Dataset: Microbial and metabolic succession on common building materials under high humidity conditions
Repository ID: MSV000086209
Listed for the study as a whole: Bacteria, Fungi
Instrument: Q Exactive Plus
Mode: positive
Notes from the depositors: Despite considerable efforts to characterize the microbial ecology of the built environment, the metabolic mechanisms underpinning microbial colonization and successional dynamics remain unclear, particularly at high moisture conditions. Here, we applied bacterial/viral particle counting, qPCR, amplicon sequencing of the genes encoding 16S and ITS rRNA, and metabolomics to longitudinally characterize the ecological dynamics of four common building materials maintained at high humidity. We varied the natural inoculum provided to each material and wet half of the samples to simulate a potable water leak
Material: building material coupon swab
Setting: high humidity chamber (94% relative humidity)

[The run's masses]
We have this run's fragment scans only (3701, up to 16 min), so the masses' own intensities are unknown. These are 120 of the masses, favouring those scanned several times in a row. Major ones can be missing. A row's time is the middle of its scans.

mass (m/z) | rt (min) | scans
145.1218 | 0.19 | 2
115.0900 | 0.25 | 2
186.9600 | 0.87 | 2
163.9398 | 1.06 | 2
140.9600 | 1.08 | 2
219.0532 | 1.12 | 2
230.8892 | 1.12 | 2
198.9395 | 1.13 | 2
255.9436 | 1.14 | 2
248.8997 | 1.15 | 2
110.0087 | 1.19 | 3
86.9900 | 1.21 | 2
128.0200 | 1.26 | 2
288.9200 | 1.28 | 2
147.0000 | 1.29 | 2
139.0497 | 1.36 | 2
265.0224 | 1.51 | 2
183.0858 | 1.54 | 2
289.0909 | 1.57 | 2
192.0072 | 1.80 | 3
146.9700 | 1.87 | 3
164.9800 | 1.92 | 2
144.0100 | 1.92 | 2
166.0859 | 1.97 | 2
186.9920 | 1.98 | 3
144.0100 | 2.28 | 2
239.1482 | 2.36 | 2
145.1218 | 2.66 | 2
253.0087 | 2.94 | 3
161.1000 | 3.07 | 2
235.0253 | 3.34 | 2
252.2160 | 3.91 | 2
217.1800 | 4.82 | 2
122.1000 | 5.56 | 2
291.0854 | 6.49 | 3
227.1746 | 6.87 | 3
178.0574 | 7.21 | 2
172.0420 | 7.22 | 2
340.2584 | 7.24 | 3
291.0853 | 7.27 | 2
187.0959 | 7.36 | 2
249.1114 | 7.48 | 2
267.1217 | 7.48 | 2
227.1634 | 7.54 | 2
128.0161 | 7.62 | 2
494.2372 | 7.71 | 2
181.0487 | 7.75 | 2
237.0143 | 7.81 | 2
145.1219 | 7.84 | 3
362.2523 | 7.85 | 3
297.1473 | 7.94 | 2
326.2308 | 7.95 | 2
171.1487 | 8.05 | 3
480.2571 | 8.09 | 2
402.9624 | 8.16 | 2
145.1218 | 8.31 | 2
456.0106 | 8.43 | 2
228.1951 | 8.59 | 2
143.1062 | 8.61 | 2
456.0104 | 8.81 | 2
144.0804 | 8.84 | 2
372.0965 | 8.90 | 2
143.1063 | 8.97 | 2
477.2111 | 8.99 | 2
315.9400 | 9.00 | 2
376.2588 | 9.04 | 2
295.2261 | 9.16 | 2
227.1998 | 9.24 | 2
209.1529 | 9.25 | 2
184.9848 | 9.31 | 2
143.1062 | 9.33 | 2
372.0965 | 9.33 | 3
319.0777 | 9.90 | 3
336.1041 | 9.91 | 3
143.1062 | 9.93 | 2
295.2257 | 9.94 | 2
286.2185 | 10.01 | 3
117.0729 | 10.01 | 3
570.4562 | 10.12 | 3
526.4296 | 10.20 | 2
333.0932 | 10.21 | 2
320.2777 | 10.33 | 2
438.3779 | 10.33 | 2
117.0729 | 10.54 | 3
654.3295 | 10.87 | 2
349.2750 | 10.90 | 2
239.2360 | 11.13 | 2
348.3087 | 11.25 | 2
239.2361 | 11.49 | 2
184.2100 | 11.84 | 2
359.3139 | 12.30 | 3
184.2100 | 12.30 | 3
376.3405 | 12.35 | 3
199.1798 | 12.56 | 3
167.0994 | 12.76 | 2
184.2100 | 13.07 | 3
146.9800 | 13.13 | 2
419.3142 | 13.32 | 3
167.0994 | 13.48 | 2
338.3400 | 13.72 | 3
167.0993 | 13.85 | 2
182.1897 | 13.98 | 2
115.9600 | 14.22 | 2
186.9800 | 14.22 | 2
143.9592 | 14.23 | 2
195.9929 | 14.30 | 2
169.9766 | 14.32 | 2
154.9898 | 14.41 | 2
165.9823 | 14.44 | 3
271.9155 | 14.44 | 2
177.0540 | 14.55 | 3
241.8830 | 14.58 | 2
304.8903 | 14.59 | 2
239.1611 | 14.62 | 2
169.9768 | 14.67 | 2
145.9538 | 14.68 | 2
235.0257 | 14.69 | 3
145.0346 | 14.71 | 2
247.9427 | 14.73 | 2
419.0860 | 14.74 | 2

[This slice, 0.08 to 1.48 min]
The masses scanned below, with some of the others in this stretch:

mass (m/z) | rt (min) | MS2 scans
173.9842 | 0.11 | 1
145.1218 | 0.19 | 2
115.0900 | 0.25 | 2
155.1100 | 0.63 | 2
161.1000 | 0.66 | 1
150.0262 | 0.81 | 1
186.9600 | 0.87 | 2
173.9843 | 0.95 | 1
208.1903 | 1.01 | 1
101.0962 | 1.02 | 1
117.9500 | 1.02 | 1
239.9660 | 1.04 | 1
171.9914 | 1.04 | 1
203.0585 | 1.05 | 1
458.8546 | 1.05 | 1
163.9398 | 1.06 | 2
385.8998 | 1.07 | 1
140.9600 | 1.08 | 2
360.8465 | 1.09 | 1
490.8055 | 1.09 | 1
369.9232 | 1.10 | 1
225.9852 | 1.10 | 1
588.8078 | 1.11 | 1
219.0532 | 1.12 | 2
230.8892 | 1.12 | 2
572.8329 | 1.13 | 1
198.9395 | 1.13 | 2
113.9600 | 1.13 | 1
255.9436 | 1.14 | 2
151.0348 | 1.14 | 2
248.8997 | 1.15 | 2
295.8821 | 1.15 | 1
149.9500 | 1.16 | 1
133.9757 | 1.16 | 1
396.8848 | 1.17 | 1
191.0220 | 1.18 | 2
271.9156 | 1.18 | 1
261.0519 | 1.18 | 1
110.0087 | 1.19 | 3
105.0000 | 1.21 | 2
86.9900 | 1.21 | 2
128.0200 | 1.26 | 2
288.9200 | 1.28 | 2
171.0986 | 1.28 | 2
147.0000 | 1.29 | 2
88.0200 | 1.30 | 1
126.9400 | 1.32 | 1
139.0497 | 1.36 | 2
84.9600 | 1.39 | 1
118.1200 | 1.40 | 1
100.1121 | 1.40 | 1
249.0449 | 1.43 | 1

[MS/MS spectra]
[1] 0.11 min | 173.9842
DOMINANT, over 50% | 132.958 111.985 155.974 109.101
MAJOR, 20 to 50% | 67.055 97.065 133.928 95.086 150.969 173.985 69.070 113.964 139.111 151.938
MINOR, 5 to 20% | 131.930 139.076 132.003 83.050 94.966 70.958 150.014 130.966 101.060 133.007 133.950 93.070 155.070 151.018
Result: Neutral losses: H2O to 155.974, C2H4O2 to 113.964. Candidate ion formulas, none certain: C5H4NO4S+ 0.57. If C5H4NO4S+: fragment formulas: 132.958 C3HO4S+, 113.964 C3NO2S+, 111.985 C4H2NOS+.

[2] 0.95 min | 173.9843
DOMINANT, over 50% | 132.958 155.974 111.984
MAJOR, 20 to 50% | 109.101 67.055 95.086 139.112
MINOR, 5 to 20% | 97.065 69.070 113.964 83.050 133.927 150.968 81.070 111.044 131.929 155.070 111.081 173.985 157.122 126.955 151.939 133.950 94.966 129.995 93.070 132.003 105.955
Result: Best ion formula, uncertain: C5H4NO4S+.

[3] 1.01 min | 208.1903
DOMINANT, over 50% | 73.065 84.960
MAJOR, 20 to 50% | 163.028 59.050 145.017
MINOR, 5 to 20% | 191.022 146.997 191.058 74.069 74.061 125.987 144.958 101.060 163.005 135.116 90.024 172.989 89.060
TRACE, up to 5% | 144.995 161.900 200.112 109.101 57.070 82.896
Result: Best ion formula, uncertain: C10H26NO3+. A better scan would help confirm this. Much of the strong signal is not assigned to this ion.

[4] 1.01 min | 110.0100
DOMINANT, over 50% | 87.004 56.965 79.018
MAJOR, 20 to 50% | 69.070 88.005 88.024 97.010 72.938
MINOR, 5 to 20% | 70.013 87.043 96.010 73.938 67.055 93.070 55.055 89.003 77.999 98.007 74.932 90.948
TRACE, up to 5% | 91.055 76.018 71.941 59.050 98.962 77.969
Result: Unassigned.

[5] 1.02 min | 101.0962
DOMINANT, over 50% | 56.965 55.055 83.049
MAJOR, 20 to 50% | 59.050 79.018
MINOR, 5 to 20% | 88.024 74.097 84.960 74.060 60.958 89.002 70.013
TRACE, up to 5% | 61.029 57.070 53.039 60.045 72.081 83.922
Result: Best ion formula, uncertain: C6H13O+. A better scan would help confirm this. Much of the strong signal is not assigned to this ion.

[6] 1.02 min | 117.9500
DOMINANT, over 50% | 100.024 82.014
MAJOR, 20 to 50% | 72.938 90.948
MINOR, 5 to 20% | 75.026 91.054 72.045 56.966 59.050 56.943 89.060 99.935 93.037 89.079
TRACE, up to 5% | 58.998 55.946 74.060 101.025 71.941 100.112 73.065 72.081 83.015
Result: Unassigned.

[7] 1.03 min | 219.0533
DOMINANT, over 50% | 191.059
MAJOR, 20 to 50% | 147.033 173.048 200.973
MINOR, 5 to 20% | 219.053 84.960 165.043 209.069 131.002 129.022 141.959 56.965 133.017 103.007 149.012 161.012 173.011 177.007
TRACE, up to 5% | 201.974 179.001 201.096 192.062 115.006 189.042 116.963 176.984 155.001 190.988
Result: Probably not a sample metabolite as such: calcium adduct ion, CaC8H14NO2Na+.

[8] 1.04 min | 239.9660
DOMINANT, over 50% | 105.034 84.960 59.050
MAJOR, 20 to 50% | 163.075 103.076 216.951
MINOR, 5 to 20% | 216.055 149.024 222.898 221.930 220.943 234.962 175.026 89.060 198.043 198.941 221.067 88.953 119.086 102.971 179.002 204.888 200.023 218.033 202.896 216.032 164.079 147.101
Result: Likely inorganic or metal-containing ion. A better scan would help confirm this.

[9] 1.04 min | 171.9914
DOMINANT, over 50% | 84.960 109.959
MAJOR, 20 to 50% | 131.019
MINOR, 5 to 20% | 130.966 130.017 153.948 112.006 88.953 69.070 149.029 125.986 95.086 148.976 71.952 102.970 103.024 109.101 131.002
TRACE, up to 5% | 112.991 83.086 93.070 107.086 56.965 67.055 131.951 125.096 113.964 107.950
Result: No confident match or formula.

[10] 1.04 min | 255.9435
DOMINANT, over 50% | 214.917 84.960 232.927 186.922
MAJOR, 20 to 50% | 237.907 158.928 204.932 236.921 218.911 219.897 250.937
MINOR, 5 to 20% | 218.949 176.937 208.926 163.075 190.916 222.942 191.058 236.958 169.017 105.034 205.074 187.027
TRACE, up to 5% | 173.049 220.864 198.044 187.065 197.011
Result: Likely inorganic or metal-containing ion.

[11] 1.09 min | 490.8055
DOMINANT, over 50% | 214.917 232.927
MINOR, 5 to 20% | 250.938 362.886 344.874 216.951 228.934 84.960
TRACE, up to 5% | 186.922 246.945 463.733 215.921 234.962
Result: Likely inorganic or metal-containing ion.

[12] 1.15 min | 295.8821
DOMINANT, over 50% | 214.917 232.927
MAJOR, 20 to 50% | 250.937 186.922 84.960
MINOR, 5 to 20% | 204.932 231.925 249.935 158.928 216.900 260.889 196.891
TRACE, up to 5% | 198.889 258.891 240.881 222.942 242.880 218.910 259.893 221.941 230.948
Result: Likely inorganic or metal-containing ion.

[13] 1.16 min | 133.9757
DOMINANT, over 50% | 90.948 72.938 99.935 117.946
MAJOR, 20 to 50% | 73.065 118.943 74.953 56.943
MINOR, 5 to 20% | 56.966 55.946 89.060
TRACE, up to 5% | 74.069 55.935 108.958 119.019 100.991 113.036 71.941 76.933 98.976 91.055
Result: Likely inorganic or metal-containing ion.

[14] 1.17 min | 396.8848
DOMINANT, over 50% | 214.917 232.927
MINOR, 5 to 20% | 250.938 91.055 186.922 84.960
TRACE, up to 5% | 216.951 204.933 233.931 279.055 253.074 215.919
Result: Likely inorganic or metal-containing ion.

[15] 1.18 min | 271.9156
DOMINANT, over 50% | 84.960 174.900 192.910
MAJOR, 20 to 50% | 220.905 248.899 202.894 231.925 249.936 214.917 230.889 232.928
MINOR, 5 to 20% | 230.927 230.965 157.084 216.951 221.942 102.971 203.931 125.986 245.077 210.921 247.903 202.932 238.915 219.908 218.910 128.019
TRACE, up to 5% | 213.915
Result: Likely inorganic or metal-containing ion.

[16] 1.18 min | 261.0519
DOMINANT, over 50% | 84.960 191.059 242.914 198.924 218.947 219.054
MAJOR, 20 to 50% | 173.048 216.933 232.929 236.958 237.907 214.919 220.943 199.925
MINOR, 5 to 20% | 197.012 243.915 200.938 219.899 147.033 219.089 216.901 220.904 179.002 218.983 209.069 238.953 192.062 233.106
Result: Likely inorganic or metal-containing ion.

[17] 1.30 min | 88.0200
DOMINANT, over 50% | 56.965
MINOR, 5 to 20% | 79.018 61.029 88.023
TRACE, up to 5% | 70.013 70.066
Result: Not annotated.

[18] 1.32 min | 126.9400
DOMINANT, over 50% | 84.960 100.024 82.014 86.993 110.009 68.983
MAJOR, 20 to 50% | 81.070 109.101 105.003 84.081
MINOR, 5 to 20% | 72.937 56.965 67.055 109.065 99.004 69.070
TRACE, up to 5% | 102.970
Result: Not annotated.

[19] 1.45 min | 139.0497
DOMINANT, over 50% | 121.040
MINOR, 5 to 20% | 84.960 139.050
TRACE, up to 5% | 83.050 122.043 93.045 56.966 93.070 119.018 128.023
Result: Likely formula C6H6N2O2 ([M+H]+, ion C6H7N2O2+).
Fragment ions:
83.050: C5H7O+ loss of CN2O
121.040: C6H5N2O+ loss of H2O
139.050: C6H7N2O2+ (precursor)

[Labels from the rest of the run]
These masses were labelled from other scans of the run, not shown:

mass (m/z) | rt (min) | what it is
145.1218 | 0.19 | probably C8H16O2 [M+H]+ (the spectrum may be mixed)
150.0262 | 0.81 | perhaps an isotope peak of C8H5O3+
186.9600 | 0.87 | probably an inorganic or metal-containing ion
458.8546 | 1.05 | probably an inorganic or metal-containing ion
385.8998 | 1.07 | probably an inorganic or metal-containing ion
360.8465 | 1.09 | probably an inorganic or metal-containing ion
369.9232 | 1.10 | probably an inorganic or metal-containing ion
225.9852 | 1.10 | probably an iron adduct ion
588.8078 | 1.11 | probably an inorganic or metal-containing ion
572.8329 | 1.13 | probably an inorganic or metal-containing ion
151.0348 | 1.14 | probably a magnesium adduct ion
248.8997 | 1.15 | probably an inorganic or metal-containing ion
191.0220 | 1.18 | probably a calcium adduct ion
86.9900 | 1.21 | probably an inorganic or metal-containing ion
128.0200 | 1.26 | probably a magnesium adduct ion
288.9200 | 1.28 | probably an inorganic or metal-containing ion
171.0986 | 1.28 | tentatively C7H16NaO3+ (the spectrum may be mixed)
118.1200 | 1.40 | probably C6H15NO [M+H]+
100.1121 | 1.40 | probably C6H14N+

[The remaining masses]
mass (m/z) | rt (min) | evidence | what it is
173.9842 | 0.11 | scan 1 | unlabelled
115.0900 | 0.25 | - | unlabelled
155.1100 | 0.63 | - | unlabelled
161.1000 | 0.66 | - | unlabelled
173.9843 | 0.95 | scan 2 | tentatively C5H4NO4S+
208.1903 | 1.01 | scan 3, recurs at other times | tentatively C10H26NO3+ (the spectrum may be mixed) (perhaps background, or a peak's tail)
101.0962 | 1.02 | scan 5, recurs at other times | tentatively C6H13O+ (the spectrum may be mixed) (perhaps background, or a peak's tail)
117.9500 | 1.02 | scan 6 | unlabelled
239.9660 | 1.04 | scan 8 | probably an inorganic or metal-containing ion
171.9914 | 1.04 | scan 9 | unlabelled
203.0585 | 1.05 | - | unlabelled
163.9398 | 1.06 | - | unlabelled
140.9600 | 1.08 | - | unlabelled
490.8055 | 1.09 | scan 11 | probably an inorganic or metal-containing ion
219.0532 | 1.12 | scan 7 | probably a calcium adduct ion
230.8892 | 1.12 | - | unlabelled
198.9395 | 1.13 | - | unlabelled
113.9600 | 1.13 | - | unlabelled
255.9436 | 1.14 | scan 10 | probably an inorganic or metal-containing ion
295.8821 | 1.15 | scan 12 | probably an inorganic or metal-containing ion
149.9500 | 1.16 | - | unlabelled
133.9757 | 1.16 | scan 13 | probably an inorganic or metal-containing ion
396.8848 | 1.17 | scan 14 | probably an inorganic or metal-containing ion
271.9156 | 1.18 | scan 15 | probably an inorganic or metal-containing ion
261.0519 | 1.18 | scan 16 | probably an inorganic or metal-containing ion
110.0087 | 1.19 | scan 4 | unlabelled
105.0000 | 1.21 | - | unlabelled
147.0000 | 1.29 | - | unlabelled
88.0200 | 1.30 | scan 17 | unlabelled
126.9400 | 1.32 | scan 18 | unlabelled
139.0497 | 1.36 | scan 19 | probably C6H6N2O2 [M+H]+
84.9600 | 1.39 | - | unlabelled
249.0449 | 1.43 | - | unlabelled